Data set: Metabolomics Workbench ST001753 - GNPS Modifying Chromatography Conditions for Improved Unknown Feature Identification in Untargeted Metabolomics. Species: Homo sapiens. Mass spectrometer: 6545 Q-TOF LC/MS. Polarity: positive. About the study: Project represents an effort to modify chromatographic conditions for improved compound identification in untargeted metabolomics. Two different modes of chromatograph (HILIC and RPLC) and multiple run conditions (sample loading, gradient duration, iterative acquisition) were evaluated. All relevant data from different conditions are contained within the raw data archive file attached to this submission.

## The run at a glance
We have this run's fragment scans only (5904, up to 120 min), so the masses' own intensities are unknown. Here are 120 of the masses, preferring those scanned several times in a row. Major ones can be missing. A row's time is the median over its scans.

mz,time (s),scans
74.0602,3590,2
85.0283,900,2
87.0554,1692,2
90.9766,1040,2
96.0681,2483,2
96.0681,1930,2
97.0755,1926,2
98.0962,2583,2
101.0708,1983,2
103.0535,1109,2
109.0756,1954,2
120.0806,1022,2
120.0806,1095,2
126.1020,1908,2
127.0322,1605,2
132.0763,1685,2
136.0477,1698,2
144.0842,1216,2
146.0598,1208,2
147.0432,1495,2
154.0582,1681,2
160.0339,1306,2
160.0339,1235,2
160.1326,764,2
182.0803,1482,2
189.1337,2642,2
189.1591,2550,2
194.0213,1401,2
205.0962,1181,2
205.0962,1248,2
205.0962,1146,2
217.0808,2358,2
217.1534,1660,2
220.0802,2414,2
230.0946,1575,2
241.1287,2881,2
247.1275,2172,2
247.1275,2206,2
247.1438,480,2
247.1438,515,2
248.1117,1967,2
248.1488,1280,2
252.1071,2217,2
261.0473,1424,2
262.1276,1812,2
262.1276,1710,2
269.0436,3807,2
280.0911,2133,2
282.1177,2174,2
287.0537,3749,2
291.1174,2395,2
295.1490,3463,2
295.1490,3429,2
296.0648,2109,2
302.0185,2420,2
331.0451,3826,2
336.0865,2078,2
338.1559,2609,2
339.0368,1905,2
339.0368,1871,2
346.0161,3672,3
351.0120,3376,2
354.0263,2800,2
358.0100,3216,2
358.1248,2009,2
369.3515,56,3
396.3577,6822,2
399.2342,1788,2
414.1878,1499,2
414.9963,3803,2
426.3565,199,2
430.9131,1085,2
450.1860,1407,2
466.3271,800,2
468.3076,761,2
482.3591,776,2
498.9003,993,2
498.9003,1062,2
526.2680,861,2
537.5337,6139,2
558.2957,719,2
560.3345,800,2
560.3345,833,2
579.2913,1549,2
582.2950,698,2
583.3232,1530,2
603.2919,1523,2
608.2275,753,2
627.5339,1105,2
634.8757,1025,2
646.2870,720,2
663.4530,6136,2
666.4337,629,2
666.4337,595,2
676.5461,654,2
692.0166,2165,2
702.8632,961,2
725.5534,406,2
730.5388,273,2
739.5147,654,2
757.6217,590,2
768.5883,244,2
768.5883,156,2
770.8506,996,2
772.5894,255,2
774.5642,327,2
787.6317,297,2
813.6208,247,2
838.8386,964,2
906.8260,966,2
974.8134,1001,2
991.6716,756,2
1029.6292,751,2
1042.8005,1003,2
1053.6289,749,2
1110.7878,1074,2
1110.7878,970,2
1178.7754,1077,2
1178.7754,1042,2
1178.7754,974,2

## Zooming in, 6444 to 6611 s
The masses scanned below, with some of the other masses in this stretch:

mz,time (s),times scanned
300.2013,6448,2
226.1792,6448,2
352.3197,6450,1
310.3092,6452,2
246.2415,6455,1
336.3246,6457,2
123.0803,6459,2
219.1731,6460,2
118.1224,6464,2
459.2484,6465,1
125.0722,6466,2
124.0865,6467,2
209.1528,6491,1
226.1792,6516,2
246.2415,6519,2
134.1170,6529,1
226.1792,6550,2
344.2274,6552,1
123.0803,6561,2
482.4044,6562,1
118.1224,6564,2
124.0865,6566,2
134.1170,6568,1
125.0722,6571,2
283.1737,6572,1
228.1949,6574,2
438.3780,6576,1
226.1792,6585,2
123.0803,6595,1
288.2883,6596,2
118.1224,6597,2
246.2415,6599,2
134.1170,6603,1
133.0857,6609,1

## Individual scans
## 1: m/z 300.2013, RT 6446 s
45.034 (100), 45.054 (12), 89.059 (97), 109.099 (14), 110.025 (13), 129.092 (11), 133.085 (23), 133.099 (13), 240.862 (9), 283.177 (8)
[M+NH4]+ of C12H26O7, probably Hexaethylene glycol, OCCOCCOCCOCCOCCOCCO.
Ranked candidates for C12H26O7 [M+NH4]+: Hexaethylene glycol, OCCOCCOCCOCCOCCOCCO (0.86); something else (0.14)
Peak assignments: m/z 45.034 C2H5O+; m/z 89.059 C4H9O2+ (*CCOCCO); m/z 129.092 C7H13O2+; m/z 133.085 C6H13O3+ (*CCOCCOCCO)

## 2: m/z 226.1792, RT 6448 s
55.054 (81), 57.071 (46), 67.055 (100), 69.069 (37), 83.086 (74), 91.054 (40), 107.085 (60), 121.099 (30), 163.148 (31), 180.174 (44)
Likely formula C13H23NO2 ([M+H]+, ion C13H24NO2+).
Peak assignments: m/z 55.054 C4H7+ loss of C9H17NO2; m/z 57.071 C4H9+ loss of C9H15NO2; m/z 67.055 C5H7+ loss of C8H17NO2; m/z 69.069 C5H9+ loss of C8H15NO2; m/z 83.086 C6H11+ loss of C7H13NO2; m/z 91.054 C7H7+; m/z 107.085 C8H11+ loss of C5H13NO2; m/z 163.148 C12H19+ loss of CH5NO2; m/z 180.174 C12H22N+ loss of CH2O2

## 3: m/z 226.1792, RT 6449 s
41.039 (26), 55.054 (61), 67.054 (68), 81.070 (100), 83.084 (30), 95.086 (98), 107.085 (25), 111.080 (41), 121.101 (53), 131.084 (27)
The ion is C13H24NO2+.
Peak assignments: m/z 41.039 C3H5+ loss of C10H19NO2; m/z 55.054 C4H7+ loss of C9H17NO2; m/z 67.054 C5H7+ loss of C8H17NO2; m/z 81.070 C6H9+ loss of C7H15NO2; m/z 95.086 C7H11+ loss of C6H13NO2; m/z 107.085 C8H11+ loss of C5H13NO2; m/z 111.080 C7H11O+ loss of C6H13NO; m/z 121.101 C9H13+ loss of C4H11NO2

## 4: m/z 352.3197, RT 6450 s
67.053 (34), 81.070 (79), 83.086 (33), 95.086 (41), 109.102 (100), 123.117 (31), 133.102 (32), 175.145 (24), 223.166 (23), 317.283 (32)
A weak lead: FA 22:3, C22H38O2, [M+NH4]+.
Peak assignments: m/z 67.053 C5H7+; m/z 81.070 C6H9+; m/z 83.086 C6H11+; m/z 95.086 C7H11+; m/z 109.102 C8H13+; m/z 123.117 C9H15+; m/z 133.102 C10H13+; m/z 317.283 C22H37O+ loss of H2O + NH3

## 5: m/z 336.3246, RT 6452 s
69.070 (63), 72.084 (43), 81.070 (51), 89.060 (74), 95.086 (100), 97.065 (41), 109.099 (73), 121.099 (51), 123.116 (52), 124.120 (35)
Ion formula probably C22H42NO+.

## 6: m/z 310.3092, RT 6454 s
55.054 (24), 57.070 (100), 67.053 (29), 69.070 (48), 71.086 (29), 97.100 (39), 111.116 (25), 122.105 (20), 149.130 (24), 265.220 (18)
The ion is C20H40NO+.
Peak assignments: m/z 55.054 C4H7+; m/z 57.070 C4H9+; m/z 67.053 C5H7+; m/z 69.070 C5H9+; m/z 71.086 C5H11+; m/z 97.100 C7H13+; m/z 111.116 C8H15+ loss of C12H25NO

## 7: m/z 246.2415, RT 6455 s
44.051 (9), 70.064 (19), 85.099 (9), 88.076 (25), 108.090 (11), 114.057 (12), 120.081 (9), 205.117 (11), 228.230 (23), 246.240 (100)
By mass alone: 88.076 C4H10NO+, 44.051 C2H6N+.

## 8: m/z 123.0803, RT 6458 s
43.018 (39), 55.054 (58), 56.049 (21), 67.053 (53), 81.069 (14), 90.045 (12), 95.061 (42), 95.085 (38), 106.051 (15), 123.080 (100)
The ion is C8H11O+.
Ranked candidates for C8H10O [M+H]+: tricyclo[3.2.1.03,6]octan-4-one, O=C1C2CC3CC1C2C3 (0.08); spiro[bicyclo[2.2.1]hept-2-ene-7,2'-oxirane], C1=CC2CCC1C21CO1 (0.07); 7-methylbicyclo[3.2.0]hept-3-en-6-one, CC1C(=O)C2C=CCC12 (0.05); something else (0.80)
Peak assignments: m/z 43.018 C2H3O+ loss of C6H8; m/z 55.054 C4H7+ loss of C4H4O; m/z 67.053 C5H7+ loss of C3H4O; m/z 81.069 C6H9+ loss of C2H2O; m/z 95.085 C7H11+ loss of CO; m/z 123.080 C8H11O+ (precursor)

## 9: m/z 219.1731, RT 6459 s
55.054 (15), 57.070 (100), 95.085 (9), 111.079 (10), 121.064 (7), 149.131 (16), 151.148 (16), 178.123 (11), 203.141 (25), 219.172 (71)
Likely formula C15H22O ([M+H]+, ion C15H23O+).
Peak assignments: m/z 55.054 C4H7+ loss of C11H16O; m/z 57.070 C4H9+ loss of C11H14O; m/z 95.085 C7H11+ loss of C8H12O; m/z 111.079 C7H11O+ loss of C8H12; m/z 121.064 C8H9O+ loss of C7H14; m/z 151.148 C11H19+ loss of C4H4O; m/z 219.172 C15H23O+ (precursor)

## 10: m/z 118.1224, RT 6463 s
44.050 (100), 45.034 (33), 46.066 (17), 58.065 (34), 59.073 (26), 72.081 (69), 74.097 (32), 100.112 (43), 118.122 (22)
Putatively N,N-Diethylethanolamine (C6H15NO, [M+H]+): C(C)N(CC)CCO Regioisomers cannot be ruled out by MS2.
Peak assignments: m/z 44.050 C2H6N+ loss of C4H10O; m/z 45.034 C2H5O+ loss of C4H11N; m/z 46.066 C2H8N+ loss of C4H8O; m/z 58.065 C3H8N+ loss of C3H8O; m/z 72.081 C4H10N+ loss of C2H6O; m/z 74.097 C4H12N+ loss of C2H4O; m/z 100.112 C6H14N+ loss of H2O; m/z 118.122 C6H16NO+ (precursor)

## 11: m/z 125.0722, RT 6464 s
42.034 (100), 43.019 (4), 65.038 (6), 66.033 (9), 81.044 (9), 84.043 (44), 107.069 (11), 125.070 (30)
The ion is C6H9N2O+.
Peak assignments: m/z 42.034 C2H4N+ loss of C4H5NO; m/z 65.038 C5H5+ loss of CH4N2O; m/z 66.033 C4H4N+ loss of C2H5NO; m/z 81.044 C4H5N2+ loss of C2H4O; m/z 84.043 C4H6NO+ loss of C2H3N; m/z 125.070 C6H9N2O+ (precursor)

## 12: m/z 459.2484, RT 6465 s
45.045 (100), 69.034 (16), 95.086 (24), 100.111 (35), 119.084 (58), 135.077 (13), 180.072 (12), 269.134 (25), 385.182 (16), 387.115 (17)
By mass alone: 100.111 C6H14N+, 95.086 C7H11+, 69.034 C4H5O+.

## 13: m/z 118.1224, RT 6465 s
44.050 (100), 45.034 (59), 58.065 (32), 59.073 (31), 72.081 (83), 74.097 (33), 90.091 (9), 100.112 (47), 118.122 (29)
Neutral formula C6H15NO ([M+H]+); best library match N,N-Diethylethanolamine, SMILES CCN(CC)CCO. Stereochemistry is not determined.
Peak assignments: m/z 44.050 C2H6N+ loss of C4H10O; m/z 45.034 C2H5O+ loss of C4H11N; m/z 58.065 C3H8N+ loss of C3H8O; m/z 72.081 C4H10N+ loss of C2H6O; m/z 74.097 C4H12N+ loss of C2H4O; m/z 100.112 C6H14N+ loss of H2O; m/z 118.122 C6H16NO+ (precursor)

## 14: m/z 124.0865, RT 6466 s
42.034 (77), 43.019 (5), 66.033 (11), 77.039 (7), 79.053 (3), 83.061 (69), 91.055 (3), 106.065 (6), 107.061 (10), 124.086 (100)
The ion is C6H10N3+.
Peak assignments: m/z 42.034 C2H4N+ loss of C4H6N2; m/z 66.033 C4H4N+ loss of C2H6N2; m/z 83.061 C4H7N2+ loss of C2H3N; m/z 107.061 C6H7N2+ loss of NH3; m/z 124.086 C6H10N3+ (precursor)

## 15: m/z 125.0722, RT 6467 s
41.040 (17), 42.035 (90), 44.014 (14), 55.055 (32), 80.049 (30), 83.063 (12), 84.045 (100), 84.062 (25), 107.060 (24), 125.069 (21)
The ion is C6H9N2O+.
Peak assignments: m/z 41.040 C3H5+ loss of C3H4N2O; m/z 42.035 C2H4N+ loss of C4H5NO; m/z 44.014 CH2NO+ loss of C5H7N; m/z 55.055 C4H7+ loss of C2H2N2O; m/z 80.049 C5H6N+ loss of CH3NO; m/z 84.045 C4H6NO+ loss of C2H3N; m/z 107.060 C6H7N2+ loss of H2O

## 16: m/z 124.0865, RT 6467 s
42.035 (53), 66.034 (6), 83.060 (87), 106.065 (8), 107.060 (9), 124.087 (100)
The ion is C6H10N3+. May be an in-source fragment.
Peak assignments: m/z 42.035 C2H4N+ loss of C4H6N2; m/z 66.034 C4H4N+ loss of C2H6N2; m/z 83.060 C4H7N2+ loss of C2H3N; m/z 107.060 C6H7N2+ loss of NH3; m/z 124.087 C6H10N3+ (precursor)

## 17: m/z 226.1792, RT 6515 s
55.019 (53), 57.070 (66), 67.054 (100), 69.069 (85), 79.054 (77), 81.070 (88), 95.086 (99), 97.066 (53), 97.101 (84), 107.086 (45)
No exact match. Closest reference: Azacyclotridecan-2-one, O=C1CCCCCCCCCCCN1 ([M+H]+ 198.1852), shifted by +27.9949 (+CO). So [M+H]+ of C13H23NO2. The scaffold is a hypothesis.
Peak assignments: m/z 55.019 C3H3O+ loss of C10H21NO; m/z 57.070 C4H9+ loss of C9H15NO2; m/z 67.054 C5H7+ loss of C8H17NO2; m/z 69.069 C5H9+ loss of C8H15NO2; m/z 79.054 C6H7+ loss of C7H17NO2; m/z 81.070 C6H9+ loss of C7H15NO2; m/z 95.086 C7H11+ loss of C6H13NO2; m/z 97.101 C7H13+ loss of C6H11NO2; m/z 107.086 C8H11+ loss of C5H13NO2

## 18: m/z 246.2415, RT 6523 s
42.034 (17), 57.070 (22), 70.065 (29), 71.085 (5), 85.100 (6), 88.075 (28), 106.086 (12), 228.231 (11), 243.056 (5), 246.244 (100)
The ion is C14H32NO2+.
Peak assignments: m/z 57.070 C4H9+ loss of C10H23NO2; m/z 71.085 C5H11+ loss of C9H21NO2; m/z 85.100 C6H13+ loss of C8H19NO2; m/z 228.231 C14H30NO+ loss of H2O; m/z 246.244 C14H32NO2+ (precursor)

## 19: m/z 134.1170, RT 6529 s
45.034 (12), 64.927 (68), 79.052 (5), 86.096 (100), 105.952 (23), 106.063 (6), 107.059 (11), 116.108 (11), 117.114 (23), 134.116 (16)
Likely formula C6H15NO2 ([M+H]+, ion C6H16NO2+). A better scan would help confirm this.
Peak assignments: m/z 45.034 C2H5O+ loss of C4H11NO; m/z 86.096 C5H12N+ loss of CH4O2; m/z 134.116 C6H16NO2+ (precursor)

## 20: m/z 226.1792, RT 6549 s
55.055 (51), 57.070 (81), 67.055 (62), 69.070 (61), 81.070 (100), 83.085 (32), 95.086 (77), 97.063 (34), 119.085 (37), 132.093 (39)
The ion is C13H24NO2+.
Peak assignments: m/z 55.055 C4H7+ loss of C9H17NO2; m/z 57.070 C4H9+ loss of C9H15NO2; m/z 67.055 C5H7+ loss of C8H17NO2; m/z 69.070 C5H9+ loss of C8H15NO2; m/z 81.070 C6H9+ loss of C7H15NO2; m/z 83.085 C6H11+ loss of C7H13NO2; m/z 95.086 C7H11+ loss of C6H13NO2; m/z 119.085 C9H11+

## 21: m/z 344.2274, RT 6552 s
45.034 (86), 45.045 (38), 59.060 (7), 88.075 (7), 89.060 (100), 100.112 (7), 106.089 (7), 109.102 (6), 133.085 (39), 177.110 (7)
C14H30O8, seen as [M+NH4]+; assigned to heptaethylene glycol, OCCOCCOCCOCCOCCOCCOCCO. Likely class: Organooxygen compounds.
Ranked candidates for C14H30O8 [M+NH4]+: heptaethylene glycol, OCCOCCOCCOCCOCCOCCOCCO (0.95); something else (0.05)
Peak assignments: m/z 45.034 C2H5O+; m/z 89.060 C4H9O2+ (*CCOCCO); m/z 109.102 C8H13+; m/z 133.085 C6H13O3+ (*CCOCCOCCO)

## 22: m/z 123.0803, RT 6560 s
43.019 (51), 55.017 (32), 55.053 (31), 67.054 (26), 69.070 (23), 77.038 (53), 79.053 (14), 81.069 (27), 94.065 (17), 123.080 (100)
The ion is C8H11O+.
Peak assignments: m/z 43.019 C2H3O+ loss of C6H8; m/z 55.017 C3H3O+ loss of C5H8; m/z 55.053 C4H7+ loss of C4H4O; m/z 67.054 C5H7+ loss of C3H4O; m/z 69.070 C5H9+ loss of C3H2O; m/z 77.038 C6H5+ loss of C2H6O; m/z 81.069 C6H9+ loss of C2H2O; m/z 123.080 C8H11O+ (precursor)

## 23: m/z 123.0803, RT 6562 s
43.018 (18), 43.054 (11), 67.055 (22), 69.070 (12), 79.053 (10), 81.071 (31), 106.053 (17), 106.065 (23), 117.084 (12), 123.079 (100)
The ion is C8H11O+.
Peak assignments: m/z 43.018 C2H3O+ loss of C6H8; m/z 43.054 C3H7+ loss of C5H4O; m/z 67.055 C5H7+ loss of C3H4O; m/z 69.070 C5H9+ loss of C3H2O; m/z 79.053 C6H7+ loss of C2H4O; m/z 81.071 C6H9+ loss of C2H2O; m/z 123.079 C8H11O+ (precursor)

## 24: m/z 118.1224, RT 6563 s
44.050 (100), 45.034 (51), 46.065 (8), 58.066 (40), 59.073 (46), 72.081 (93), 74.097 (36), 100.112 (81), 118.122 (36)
Neutral formula C6H15NO ([M+H]+); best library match N,N-Diethylethanolamine, SMILES C(O)CN(CC)CC.
Peak assignments: m/z 44.050 C2H6N+ loss of C4H10O; m/z 45.034 C2H5O+ loss of C4H11N; m/z 46.065 C2H8N+ loss of C4H8O; m/z 58.066 C3H8N+ loss of C3H8O; m/z 72.081 C4H10N+ loss of C2H6O; m/z 74.097 C4H12N+ loss of C2H4O; m/z 100.112 C6H14N+ loss of H2O; m/z 118.122 C6H16NO+ (precursor)

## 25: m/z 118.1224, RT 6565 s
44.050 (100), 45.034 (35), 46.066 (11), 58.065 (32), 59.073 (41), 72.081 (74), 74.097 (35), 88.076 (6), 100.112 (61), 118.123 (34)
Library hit: N,N-Diethylethanolamine; C6H15NO; [M+H]+; C(O)CN(CC)CC.
Peak assignments: m/z 44.050 C2H6N+ loss of C4H10O; m/z 45.034 C2H5O+ loss of C4H11N; m/z 46.066 C2H8N+ loss of C4H8O; m/z 58.065 C3H8N+ loss of C3H8O; m/z 72.081 C4H10N+ loss of C2H6O; m/z 74.097 C4H12N+ loss of C2H4O; m/z 100.112 C6H14N+ loss of H2O; m/z 118.123 C6H16NO+ (precursor)

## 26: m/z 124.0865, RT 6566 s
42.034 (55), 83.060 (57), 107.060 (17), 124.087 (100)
The ion is C6H10N3+.
Peak assignments: m/z 42.034 C2H4N+ loss of C4H6N2; m/z 83.060 C4H7N2+ loss of C2H3N; m/z 107.060 C6H7N2+ loss of NH3; m/z 124.087 C6H10N3+ (precursor)

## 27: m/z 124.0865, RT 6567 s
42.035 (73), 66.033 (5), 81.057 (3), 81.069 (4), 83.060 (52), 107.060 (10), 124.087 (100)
The ion is C6H10N3+. May be an in-source fragment.
Peak assignments: m/z 42.035 C2H4N+ loss of C4H6N2; m/z 66.033 C4H4N+ loss of C2H6N2; m/z 83.060 C4H7N2+ loss of C2H3N; m/z 107.060 C6H7N2+ loss of NH3; m/z 124.087 C6H10N3+ (precursor)

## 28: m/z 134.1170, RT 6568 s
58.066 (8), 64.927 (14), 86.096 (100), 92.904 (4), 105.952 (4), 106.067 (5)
Likely formula C6H15NO2 ([M+H]+, ion C6H16NO2+).
Peak assignments: m/z 58.066 C3H8N+ loss of C3H8O2; m/z 86.096 C5H12N+ loss of CH4O2

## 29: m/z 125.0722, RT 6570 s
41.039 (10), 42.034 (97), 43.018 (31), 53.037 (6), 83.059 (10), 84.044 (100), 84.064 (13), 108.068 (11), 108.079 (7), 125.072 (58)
The ion is C6H9N2O+.
Peak assignments: m/z 41.039 C3H5+ loss of C3H4N2O; m/z 42.034 C2H4N+ loss of C4H5NO; m/z 43.018 C2H3O+ loss of C4H6N2; m/z 84.044 C4H6NO+ loss of C2H3N; m/z 125.072 C6H9N2O+ (precursor)

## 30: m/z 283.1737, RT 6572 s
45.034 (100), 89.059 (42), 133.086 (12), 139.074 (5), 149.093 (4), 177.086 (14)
Hexaethylene glycol, OCCOCCOCCOCCOCCOCCO or a close isomer (C12H26O7, [M+H]+).
Ranked candidates for C12H26O7 [M+H]+: Hexaethylene glycol, OCCOCCOCCOCCOCCOCCO (0.47); something else (0.53)
Peak assignments: m/z 45.034 C2H5O+; m/z 89.059 C4H9O2+ loss of C8H18O5; m/z 133.086 C6H13O3+ loss of C6H14O4; m/z 139.074 C8H11O2+

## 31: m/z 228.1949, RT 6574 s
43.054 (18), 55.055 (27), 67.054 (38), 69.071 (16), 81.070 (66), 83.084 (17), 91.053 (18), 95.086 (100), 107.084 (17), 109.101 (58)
The ion is C13H26NO2+.
Peak assignments: m/z 43.054 C3H7+ loss of C10H19NO2; m/z 55.055 C4H7+ loss of C9H19NO2; m/z 67.054 C5H7+ loss of C8H19NO2; m/z 69.071 C5H9+ loss of C8H17NO2; m/z 81.070 C6H9+ loss of C7H17NO2; m/z 83.084 C6H11+ loss of C7H15NO2; m/z 95.086 C7H11+ loss of C6H15NO2; m/z 109.101 C8H13+ loss of C5H13NO2

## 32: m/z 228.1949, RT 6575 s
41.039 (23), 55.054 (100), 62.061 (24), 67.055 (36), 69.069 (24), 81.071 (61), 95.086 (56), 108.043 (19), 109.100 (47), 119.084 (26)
The ion is C13H26NO2+.
Ranked candidates for C13H25NO2 [M+H]+: 13-aminotridec-8-enoic acid, NCCCCC=CCCCCCCC(=O)O (0.18); something else (0.82)
Peak assignments: m/z 41.039 C3H5+ loss of C10H21NO2; m/z 55.054 C4H7+ loss of C9H19NO2; m/z 62.061 C2H8NO+ loss of C11H18O; m/z 67.055 C5H7+ loss of C8H19NO2; m/z 69.069 C5H9+ loss of C8H17NO2; m/z 81.071 C6H9+ loss of C7H17NO2; m/z 95.086 C7H11+ loss of C6H15NO2

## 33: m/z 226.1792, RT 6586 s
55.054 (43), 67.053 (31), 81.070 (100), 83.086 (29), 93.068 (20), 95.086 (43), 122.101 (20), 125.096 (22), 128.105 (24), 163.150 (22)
The ion is C13H24NO2+.
Peak assignments: m/z 55.054 C4H7+ loss of C9H17NO2; m/z 81.070 C6H9+ loss of C7H15NO2; m/z 83.086 C6H11+ loss of C7H13NO2; m/z 95.086 C7H11+ loss of C6H13NO2; m/z 125.096 C8H13O+ loss of C5H11NO

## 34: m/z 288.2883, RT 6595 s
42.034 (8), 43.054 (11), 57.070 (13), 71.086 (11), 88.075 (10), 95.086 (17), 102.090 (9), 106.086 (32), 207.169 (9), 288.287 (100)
The ion is C17H38NO2+.
Peak assignments: m/z 43.054 C3H7+; m/z 57.070 C4H9+; m/z 71.086 C5H11+; m/z 95.086 C7H11+; m/z 288.287 C17H38NO2+ (precursor)

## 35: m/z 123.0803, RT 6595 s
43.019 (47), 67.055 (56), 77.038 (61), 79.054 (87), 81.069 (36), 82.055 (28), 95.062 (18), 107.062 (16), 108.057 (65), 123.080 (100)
The ion is C8H11O+.
Peak assignments: m/z 43.019 C2H3O+ loss of C6H8; m/z 67.055 C5H7+ loss of C3H4O; m/z 77.038 C6H5+ loss of C2H6O; m/z 79.054 C6H7+ loss of C2H4O; m/z 81.069 C6H9+ loss of C2H2O; m/z 123.080 C8H11O+ (precursor)

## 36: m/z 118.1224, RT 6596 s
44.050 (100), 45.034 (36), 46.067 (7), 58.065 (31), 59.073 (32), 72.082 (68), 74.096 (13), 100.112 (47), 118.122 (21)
Level 2: N,N-Diethylethanolamine | C6H15NO | [M+H]+ | CCN(CC)CCO A positional isomer or stereoisomer could give the same spectrum.
Peak assignments: m/z 44.050 C2H6N+ loss of C4H10O; m/z 45.034 C2H5O+ loss of C4H11N; m/z 58.065 C3H8N+ loss of C3H8O; m/z 72.082 C4H10N+ loss of C2H6O; m/z 74.096 C4H12N+ loss of C2H4O; m/z 100.112 C6H14N+ loss of H2O; m/z 118.122 C6H16NO+ (precursor)

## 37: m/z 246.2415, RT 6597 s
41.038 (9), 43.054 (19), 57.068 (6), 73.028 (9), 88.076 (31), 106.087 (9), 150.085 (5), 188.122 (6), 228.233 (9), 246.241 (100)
The ion is C14H32NO2+.
Peak assignments: m/z 41.038 C3H5+; m/z 43.054 C3H7+; m/z 73.028 C3H5O2+; m/z 228.233 C14H30NO+ loss of H2O; m/z 246.241 C14H32NO2+ (precursor)

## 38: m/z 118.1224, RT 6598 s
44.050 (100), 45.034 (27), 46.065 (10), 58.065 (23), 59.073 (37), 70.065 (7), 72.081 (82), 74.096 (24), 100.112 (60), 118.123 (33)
[M+H]+ of N,N-Diethylethanolamine (C6H15NO); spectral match. CCN(CC)CCO.
Peak assignments: m/z 44.050 C2H6N+ loss of C4H10O; m/z 45.034 C2H5O+ loss of C4H11N; m/z 46.065 C2H8N+ loss of C4H8O; m/z 58.065 C3H8N+ loss of C3H8O; m/z 70.065 C4H8N+; m/z 72.081 C4H10N+ loss of C2H6O; m/z 74.096 C4H12N+ loss of C2H4O; m/z 100.112 C6H14N+ loss of H2O; m/z 118.123 C6H16NO+ (precursor)

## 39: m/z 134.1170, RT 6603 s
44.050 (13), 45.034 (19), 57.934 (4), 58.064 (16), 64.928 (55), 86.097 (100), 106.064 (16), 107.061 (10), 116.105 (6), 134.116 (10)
Likely formula C6H15NO2 ([M+H]+, ion C6H16NO2+).
Peak assignments: m/z 44.050 C2H6N+ loss of C4H10O2; m/z 45.034 C2H5O+ loss of C4H11NO; m/z 58.064 C3H8N+ loss of C3H8O2; m/z 86.097 C5H12N+ loss of CH4O2; m/z 134.116 C6H16NO2+ (precursor)

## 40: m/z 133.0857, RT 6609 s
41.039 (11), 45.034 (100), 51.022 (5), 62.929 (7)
The ion is C6H13O3+. May be an in-source fragment.
Peak assignments: m/z 41.039 C3H5+ loss of C3H8O3; m/z 45.034 C2H5O+ loss of C4H8O2; m/z 51.022 C4H3+

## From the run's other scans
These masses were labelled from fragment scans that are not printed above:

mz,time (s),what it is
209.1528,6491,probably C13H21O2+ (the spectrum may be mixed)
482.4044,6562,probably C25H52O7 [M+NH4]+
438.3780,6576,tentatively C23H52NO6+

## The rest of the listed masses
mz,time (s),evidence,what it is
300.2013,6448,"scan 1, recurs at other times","likely Hexaethylene glycol, C12H26O7 [M+NH4]+, usually a lab contaminant (perhaps background, or a peak's tail)"
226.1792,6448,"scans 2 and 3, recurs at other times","probably C13H23NO2 [M+H]+ (perhaps background, or a peak's tail)"
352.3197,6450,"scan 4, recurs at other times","tentatively FA 22:3, C22H38O2 [M+NH4]+ (perhaps background, or a peak's tail)"
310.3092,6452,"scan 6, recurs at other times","C20H40NO+ (perhaps background, or a peak's tail)"
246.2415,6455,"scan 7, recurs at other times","not assigned (perhaps background, or a peak's tail)"
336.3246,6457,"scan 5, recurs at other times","tentatively C22H42NO+ (perhaps background, or a peak's tail)"
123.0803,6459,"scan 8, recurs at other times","C8H11O+ (perhaps background, or a peak's tail)"
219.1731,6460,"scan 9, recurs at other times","probably C15H22O [M+H]+ (perhaps background, or a peak's tail)"
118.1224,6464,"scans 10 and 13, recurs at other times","putatively N,N-Diethylethanolamine, C6H15NO [M+H]+, usually a lab contaminant (perhaps background, or a peak's tail)"
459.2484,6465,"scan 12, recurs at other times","not assigned (perhaps background, or a peak's tail)"
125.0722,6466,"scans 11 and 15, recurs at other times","C6H9N2O+ (perhaps background, or a peak's tail)"
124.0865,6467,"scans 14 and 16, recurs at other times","C6H10N3+ (perhaps background, or a peak's tail)"
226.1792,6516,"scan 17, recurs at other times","probably C13H23NO2 [M+H]+ (perhaps background, or a peak's tail)"
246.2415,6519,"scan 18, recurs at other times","C14H32NO2+ (perhaps background, or a peak's tail)"
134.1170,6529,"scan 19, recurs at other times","probably C6H15NO2 [M+H]+ (perhaps background, or a peak's tail)"
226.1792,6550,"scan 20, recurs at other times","C13H24NO2+ (perhaps background, or a peak's tail)"
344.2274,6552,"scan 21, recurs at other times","heptaethylene glycol, C14H30O8 [M+NH4]+, usually a lab contaminant (perhaps background, or a peak's tail)"
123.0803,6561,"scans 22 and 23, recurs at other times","C8H11O+ (perhaps background, or a peak's tail)"
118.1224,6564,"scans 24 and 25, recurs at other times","putatively N,N-Diethylethanolamine, C6H15NO [M+H]+, usually a lab contaminant (perhaps background, or a peak's tail)"
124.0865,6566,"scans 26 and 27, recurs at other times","C6H10N3+ (perhaps background, or a peak's tail)"
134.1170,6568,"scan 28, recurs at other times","probably C6H15NO2 [M+H]+ (perhaps background, or a peak's tail)"
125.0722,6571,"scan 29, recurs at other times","C6H9N2O+ (perhaps background, or a peak's tail)"
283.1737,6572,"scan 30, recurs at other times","Hexaethylene glycol or an isomer, C12H26O7 [M+H]+, usually a lab contaminant (perhaps background, or a peak's tail)"
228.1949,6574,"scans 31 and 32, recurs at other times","C13H26NO2+ (perhaps background, or a peak's tail)"
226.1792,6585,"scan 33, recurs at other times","C13H24NO2+ (perhaps background, or a peak's tail)"
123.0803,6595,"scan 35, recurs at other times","C8H11O+ (perhaps background, or a peak's tail)"
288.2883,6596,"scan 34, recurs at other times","C17H38NO2+ (perhaps background, or a peak's tail)"
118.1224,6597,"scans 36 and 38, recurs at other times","putatively N,N-Diethylethanolamine, C6H15NO [M+H]+, usually a lab contaminant (perhaps background, or a peak's tail)"
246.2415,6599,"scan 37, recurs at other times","C14H32NO2+ (perhaps background, or a peak's tail)"
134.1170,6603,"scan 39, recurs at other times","probably C6H15NO2 [M+H]+ (perhaps background, or a peak's tail)"
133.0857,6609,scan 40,C6H13O3+